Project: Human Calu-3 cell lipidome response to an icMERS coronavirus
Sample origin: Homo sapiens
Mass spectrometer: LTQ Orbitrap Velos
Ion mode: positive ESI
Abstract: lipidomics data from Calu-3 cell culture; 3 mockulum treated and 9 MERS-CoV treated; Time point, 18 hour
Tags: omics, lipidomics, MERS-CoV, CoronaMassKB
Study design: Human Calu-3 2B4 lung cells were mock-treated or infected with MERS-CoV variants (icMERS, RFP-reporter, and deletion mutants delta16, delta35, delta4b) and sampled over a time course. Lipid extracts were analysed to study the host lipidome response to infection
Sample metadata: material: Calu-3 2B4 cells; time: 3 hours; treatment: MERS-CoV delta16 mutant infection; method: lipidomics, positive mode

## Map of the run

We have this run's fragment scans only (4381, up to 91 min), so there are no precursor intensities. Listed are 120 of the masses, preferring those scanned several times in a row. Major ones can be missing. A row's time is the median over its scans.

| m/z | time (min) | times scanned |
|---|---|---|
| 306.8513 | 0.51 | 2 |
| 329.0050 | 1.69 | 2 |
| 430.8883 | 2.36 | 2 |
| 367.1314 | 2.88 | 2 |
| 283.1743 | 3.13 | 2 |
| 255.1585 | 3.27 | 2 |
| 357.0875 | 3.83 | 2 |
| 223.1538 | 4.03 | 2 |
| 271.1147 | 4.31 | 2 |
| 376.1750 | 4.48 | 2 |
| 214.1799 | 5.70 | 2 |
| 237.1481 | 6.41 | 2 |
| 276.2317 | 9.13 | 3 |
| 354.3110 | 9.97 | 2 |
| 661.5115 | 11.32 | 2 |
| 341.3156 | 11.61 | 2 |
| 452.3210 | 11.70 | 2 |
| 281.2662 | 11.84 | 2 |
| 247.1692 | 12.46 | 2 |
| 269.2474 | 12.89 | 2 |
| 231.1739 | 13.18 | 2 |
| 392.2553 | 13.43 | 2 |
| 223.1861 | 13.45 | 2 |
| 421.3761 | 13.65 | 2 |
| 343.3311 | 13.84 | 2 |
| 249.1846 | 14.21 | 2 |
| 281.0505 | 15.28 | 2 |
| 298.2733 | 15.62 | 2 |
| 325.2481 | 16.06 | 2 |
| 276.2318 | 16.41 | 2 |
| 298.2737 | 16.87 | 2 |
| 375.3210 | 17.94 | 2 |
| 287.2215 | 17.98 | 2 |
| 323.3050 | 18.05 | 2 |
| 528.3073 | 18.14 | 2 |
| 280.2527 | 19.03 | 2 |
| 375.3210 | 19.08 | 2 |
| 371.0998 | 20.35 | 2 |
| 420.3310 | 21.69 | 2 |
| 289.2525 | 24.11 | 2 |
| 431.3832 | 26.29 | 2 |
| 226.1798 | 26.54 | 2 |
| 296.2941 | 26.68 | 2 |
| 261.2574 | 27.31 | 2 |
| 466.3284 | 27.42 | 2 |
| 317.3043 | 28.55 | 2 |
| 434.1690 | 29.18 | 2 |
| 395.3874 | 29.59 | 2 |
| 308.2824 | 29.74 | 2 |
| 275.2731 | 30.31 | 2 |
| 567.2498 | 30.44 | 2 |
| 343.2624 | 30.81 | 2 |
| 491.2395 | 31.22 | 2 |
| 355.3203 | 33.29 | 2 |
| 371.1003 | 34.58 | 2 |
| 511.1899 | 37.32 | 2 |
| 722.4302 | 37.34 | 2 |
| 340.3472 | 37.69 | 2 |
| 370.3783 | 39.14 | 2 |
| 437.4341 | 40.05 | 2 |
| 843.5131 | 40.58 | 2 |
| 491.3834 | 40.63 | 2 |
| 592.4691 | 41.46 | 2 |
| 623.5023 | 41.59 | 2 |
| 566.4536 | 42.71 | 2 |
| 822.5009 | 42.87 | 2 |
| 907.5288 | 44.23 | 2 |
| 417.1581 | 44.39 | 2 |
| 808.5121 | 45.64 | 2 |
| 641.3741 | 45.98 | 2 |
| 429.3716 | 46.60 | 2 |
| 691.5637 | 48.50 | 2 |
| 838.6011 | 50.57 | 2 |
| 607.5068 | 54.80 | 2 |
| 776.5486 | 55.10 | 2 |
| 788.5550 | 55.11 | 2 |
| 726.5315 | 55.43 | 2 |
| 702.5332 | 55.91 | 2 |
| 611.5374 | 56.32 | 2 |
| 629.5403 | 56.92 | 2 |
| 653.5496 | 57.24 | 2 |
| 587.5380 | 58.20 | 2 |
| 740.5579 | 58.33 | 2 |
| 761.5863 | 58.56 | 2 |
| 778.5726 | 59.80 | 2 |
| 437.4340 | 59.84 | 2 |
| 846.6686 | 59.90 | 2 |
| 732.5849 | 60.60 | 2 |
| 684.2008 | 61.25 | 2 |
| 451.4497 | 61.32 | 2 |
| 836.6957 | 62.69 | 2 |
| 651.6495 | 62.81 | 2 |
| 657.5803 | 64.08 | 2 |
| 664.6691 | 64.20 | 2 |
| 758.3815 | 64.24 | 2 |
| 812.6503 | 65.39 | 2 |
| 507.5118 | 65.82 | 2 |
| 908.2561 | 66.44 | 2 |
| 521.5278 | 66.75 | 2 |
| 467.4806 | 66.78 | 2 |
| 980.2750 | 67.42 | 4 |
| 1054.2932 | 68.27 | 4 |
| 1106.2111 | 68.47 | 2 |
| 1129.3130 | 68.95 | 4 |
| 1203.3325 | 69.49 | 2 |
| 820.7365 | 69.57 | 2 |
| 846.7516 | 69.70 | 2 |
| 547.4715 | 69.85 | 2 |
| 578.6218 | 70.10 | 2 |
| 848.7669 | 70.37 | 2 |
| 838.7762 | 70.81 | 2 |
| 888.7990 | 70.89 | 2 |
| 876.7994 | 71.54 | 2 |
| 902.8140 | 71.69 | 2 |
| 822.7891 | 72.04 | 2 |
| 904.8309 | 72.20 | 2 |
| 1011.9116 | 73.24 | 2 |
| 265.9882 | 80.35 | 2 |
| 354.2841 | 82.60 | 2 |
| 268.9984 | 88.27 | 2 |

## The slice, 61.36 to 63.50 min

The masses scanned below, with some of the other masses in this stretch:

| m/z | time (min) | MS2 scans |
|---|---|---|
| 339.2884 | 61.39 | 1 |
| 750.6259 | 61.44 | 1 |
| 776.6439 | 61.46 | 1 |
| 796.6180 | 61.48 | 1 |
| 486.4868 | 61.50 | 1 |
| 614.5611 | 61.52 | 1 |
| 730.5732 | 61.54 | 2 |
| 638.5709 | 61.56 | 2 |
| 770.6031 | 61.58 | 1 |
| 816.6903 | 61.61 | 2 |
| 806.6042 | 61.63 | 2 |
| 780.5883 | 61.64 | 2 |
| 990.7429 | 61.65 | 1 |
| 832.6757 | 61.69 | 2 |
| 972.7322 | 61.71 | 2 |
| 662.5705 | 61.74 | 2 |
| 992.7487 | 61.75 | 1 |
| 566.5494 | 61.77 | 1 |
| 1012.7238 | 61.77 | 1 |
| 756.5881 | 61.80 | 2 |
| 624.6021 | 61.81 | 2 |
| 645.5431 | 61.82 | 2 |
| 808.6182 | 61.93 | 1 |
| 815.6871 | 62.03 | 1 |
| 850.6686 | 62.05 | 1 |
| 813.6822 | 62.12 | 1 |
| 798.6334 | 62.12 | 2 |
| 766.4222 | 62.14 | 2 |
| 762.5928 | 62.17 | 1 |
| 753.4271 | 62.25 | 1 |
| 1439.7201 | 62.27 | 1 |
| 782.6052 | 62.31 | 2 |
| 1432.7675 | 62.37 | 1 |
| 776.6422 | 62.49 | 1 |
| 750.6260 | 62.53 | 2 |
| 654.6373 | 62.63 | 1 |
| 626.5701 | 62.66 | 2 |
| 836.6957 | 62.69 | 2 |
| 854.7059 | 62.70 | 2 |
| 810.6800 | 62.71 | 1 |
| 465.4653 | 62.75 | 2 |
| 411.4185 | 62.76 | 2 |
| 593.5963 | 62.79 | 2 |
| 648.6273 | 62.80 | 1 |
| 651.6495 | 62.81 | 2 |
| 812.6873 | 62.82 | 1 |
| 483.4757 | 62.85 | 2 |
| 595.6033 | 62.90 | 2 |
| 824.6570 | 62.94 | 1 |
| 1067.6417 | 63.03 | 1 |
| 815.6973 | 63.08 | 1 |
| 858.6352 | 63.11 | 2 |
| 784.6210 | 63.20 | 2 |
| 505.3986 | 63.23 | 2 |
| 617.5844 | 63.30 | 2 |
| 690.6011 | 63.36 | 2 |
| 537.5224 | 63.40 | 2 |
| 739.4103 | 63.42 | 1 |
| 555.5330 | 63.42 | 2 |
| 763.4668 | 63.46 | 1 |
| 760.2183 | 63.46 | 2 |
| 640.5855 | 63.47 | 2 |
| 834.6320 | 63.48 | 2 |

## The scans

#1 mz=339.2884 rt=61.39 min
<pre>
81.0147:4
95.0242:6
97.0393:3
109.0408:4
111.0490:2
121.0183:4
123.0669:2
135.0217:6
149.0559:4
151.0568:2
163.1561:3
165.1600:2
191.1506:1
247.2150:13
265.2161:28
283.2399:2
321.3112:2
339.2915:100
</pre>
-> Fragments with one fitting formula: 97.0393 C4H5N2O+, 95.0242 C4H3N2O+.

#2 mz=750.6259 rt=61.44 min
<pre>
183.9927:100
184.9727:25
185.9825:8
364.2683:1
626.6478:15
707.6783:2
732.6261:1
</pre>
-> Ion formula probably C42H87NO7P+. What was isolated is the M+2 isotope of that ion.

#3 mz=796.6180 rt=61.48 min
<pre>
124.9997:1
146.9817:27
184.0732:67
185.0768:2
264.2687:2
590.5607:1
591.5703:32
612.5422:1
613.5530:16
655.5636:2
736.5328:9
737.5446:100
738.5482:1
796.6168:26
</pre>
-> Ion formula probably C44H88NNaO7P+.
Peaks:
796.6168 C44H88NNaO7P+ precursor
737.5446 C41H79NaO7P+ (loss of C3H9N)
146.9817 C2H5NaO4P+

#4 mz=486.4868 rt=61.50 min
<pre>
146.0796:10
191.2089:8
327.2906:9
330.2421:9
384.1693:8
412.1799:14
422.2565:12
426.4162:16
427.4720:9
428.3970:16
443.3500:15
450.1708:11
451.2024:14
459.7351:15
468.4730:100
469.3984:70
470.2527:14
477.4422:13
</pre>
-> Ion formula probably C30H64NO3+.

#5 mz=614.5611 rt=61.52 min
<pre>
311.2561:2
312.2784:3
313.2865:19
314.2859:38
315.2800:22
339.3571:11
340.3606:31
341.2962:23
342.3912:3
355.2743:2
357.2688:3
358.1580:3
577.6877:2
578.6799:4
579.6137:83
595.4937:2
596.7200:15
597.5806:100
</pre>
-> Ion formula probably C37H74NO5+. What was isolated is the M+2 isotope of that ion.

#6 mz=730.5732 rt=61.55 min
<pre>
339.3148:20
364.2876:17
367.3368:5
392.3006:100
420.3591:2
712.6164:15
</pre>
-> Ion formula probably C41H81NO7P+.

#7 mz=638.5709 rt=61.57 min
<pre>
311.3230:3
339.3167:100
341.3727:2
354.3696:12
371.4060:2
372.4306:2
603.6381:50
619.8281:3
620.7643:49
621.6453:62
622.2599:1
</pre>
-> The ion is C39H76NO5+. A better scan would help confirm this. Some main peaks are unassigned, so the spectrum may be mixed.

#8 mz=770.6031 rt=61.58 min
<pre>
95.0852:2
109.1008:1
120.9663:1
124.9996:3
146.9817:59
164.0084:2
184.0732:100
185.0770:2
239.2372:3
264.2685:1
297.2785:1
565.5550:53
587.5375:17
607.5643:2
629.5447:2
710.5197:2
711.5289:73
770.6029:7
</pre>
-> Ion formula probably C42H86NNaO7P+.
Peaks:
770.6029 C42H86NNaO7P+ precursor
711.5289 C39H77NaO7P+ (loss of C3H9N)
565.5550 C37H73O3+
146.9817 C2H5NaO4P+

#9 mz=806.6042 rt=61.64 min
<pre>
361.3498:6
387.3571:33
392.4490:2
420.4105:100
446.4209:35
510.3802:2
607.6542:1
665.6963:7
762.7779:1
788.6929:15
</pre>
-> The ion is C47H85NO7P+. A better scan would help confirm this. Some main peaks are unassigned, so the spectrum may be mixed.

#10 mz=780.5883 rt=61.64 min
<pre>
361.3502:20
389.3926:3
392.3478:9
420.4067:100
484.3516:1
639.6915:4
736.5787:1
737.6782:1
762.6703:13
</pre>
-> Ion formula probably C45H83NO7P+. A better scan would help confirm this. Some main peaks are unassigned, so the spectrum may be mixed.

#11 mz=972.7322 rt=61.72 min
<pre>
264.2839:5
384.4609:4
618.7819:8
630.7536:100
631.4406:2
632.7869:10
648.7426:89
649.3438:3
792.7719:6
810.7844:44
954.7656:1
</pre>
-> The ion is C54H102NO13+. A better scan would help confirm this.

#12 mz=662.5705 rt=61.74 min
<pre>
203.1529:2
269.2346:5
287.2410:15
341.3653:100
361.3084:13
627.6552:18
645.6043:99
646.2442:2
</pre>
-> Ion formula probably C41H76NO5+. A better scan would help confirm this. Some main peaks are unassigned, so the spectrum may be mixed.

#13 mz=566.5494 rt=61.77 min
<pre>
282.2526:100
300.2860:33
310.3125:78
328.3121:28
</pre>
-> Ion formula probably C36H72NO3+.

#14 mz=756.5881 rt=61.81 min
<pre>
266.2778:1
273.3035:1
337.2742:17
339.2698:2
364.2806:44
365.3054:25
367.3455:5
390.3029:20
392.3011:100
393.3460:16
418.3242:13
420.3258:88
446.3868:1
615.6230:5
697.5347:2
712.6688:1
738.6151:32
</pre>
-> Ion formula probably C43H83NO7P+.

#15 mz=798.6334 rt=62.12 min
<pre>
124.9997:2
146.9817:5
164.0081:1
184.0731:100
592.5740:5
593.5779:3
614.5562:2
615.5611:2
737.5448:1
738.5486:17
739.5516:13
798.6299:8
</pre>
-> A weak lead: PC O-38:3, C46H88NO7P, [M+H]+. A better scan would help confirm this.
Peaks:
798.6299 C46H89NO7P+ precursor
184.0731 C5H15NO4P+

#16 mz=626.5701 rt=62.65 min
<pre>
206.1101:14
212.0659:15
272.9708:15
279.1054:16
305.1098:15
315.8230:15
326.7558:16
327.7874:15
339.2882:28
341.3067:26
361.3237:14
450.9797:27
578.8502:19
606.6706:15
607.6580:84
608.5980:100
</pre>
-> Ion formula probably C38H76NO5+.

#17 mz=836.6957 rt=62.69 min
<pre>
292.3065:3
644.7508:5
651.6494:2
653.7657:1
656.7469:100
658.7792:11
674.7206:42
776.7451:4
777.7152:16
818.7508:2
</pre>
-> The ion is C50H94NO8+. A better scan would help confirm this. Some main peaks are unassigned, so the spectrum may be mixed.

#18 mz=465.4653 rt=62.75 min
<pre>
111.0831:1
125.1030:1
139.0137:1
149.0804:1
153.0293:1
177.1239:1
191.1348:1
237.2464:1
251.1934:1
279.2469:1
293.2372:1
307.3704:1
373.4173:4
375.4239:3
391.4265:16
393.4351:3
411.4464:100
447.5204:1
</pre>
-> Ion formula probably C31H61O2+. Another ion of the same compound would help confirm this.

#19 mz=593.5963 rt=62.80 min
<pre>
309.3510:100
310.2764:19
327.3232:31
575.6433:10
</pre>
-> Ion formula probably C38H77N2O2+.
Peaks:
309.3510 C22H45+
Ranked candidates for C38H76N2O2 [M+H]+:
CCCCCCCCCCCCCCCCCC(=O)NCCNC(=O)CCCCCCCCCCCCCCCCC 0.12
none of these 0.88

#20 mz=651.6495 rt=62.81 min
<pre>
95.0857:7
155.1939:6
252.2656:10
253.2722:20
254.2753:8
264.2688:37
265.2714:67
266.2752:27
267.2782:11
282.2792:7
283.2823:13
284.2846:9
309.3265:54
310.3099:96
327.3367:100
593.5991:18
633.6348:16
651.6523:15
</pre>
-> Likely inorganic or metal-containing ion. A better scan would help confirm this.

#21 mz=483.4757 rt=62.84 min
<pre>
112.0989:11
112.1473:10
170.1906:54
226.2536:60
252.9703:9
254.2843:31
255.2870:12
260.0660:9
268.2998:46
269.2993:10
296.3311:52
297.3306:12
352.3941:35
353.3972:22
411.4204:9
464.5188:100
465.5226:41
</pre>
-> The ion is C31H63O3+. A better scan would help confirm this.

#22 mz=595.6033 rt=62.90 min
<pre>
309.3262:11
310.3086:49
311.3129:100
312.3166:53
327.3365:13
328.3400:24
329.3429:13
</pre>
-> Ion formula probably C38H77N2O2+. What was isolated is the M+2 isotope of that ion.

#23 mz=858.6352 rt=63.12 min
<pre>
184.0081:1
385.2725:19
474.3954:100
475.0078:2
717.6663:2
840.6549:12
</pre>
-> The ion is C51H89NO7P+. A better scan would help confirm this.
Peaks:
474.3954 C30H52NO3+

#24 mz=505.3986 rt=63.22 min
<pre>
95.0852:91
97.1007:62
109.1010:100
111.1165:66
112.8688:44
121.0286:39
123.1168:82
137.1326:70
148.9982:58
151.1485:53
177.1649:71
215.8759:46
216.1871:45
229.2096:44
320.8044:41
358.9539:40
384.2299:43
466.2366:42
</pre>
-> Ion formula probably C30H53N2O4+. A better scan would help confirm this.
Peaks:
216.1871 C16H24+•
151.1485 C11H19+
137.1326 C10H17+
123.1168 C9H15+
121.0286 C7H5O2+
111.1165 C8H15+
109.1010 C8H13+
97.1007 C7H13+
95.0852 C7H11+

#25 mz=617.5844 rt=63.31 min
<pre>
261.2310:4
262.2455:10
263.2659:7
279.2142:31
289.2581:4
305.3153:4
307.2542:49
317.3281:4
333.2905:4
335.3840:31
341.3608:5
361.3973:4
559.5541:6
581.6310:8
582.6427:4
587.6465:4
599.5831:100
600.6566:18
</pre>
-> Ion formula probably C41H77O3+. A better scan would help confirm this.

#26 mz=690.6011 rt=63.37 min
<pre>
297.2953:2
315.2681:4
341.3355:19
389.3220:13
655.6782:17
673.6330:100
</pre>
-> The ion is C43H80NO5+. A better scan would help confirm this. Some main peaks are unassigned, so the spectrum may be mixed.

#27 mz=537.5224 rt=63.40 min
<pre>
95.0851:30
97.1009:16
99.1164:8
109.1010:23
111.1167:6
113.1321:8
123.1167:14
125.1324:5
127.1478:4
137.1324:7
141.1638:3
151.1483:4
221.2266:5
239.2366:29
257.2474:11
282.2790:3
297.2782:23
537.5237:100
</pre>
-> Ion formula probably C35H69O3+. Another ion of the same compound would help confirm this.
Peaks:
537.5237 C35H69O3+ precursor
297.2782 C19H37O2+
257.2474 C16H33O2+
239.2366 C16H31O+
221.2266 C16H29+
151.1483 C11H19+
141.1638 C10H21+
137.1324 C10H17+
127.1478 C9H19+
125.1324 C9H17+
123.1167 C9H15+
113.1321 C8H17+
111.1167 C8H15+
109.1010 C8H13+
99.1164 C7H15+
97.1009 C7H13+
95.0851 C7H11+

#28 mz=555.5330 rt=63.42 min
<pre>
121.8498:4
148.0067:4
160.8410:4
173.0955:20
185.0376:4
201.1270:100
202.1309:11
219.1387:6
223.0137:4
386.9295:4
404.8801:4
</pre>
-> Ion formula probably C35H71O4+. A better scan would help confirm this.

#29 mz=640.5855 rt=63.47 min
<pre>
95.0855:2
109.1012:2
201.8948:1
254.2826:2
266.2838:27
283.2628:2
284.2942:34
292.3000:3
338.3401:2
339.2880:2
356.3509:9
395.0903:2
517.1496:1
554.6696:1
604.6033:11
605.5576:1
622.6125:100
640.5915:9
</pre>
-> The ion is C39H78NO5+. Some main peaks are unassigned, so the spectrum may be mixed.

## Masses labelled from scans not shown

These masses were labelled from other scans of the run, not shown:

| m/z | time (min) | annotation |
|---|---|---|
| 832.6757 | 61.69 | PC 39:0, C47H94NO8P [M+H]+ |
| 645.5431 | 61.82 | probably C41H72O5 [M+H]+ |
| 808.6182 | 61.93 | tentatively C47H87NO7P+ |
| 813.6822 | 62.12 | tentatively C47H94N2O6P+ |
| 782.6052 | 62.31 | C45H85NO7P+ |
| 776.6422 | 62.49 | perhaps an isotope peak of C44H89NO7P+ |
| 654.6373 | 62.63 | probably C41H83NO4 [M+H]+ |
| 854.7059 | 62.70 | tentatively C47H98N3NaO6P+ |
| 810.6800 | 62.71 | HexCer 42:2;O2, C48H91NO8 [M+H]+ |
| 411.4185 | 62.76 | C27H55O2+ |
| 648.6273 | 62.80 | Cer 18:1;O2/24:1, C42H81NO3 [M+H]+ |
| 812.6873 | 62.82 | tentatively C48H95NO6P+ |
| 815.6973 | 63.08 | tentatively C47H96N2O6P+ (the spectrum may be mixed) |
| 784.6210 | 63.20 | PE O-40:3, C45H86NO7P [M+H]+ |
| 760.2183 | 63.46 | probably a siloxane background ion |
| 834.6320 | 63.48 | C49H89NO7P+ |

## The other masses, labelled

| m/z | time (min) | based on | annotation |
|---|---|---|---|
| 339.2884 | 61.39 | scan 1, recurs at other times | no label (perhaps background, or a peak's tail) |
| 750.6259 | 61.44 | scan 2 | perhaps an isotope peak of C42H87NO7P+ |
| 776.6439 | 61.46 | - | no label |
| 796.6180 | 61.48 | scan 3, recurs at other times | tentatively C44H88NNaO7P+ (perhaps background, or a peak's tail) |
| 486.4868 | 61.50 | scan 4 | tentatively C30H64NO3+ |
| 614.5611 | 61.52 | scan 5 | perhaps an isotope peak of C37H74NO5+ |
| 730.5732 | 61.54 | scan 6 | tentatively C41H81NO7P+ |
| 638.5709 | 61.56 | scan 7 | probably C39H76NO5+ (the spectrum may be mixed) |
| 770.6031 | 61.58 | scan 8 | tentatively C42H86NNaO7P+ |
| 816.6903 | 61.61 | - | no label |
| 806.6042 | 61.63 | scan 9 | probably C47H85NO7P+ (the spectrum may be mixed) |
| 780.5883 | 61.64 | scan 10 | tentatively C45H83NO7P+ (the spectrum may be mixed) |
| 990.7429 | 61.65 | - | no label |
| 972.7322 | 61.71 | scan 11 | probably C54H102NO13+ |
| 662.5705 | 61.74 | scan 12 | tentatively C41H76NO5+ (the spectrum may be mixed) |
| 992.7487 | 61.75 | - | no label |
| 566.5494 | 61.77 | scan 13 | tentatively C36H72NO3+ |
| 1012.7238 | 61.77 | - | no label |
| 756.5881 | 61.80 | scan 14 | tentatively C43H83NO7P+ |
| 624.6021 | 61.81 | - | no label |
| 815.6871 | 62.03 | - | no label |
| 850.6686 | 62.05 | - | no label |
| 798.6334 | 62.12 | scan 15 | tentatively PC O-38:3, C46H88NO7P [M+H]+ |
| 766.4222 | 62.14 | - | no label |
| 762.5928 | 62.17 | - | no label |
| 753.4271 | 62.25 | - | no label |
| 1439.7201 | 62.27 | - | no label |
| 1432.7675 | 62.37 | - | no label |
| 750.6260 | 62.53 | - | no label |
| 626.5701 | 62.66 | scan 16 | tentatively C38H76NO5+ |
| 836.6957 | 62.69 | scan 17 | probably C50H94NO8+ (the spectrum may be mixed) |
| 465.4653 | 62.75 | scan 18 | tentatively C31H61O2+ |
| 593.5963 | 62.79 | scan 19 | tentatively C38H77N2O2+ |
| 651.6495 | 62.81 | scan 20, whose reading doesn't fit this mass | no label |
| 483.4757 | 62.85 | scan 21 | probably C31H63O3+ |
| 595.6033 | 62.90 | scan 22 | perhaps an isotope peak of C38H77N2O2+ |
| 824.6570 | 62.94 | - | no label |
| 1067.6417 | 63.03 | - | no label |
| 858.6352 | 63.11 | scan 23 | probably C51H89NO7P+ |
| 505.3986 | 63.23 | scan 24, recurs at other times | tentatively C30H53N2O4+ (perhaps background, or a peak's tail) |
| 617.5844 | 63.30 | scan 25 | tentatively C41H77O3+ |
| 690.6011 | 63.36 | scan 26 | probably C43H80NO5+ (the spectrum may be mixed) |
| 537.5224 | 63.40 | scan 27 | tentatively C35H69O3+ |
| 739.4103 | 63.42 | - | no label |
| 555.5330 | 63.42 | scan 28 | tentatively C35H71O4+ |
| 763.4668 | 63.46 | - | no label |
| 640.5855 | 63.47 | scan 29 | probably C39H78NO5+ (the spectrum may be mixed) |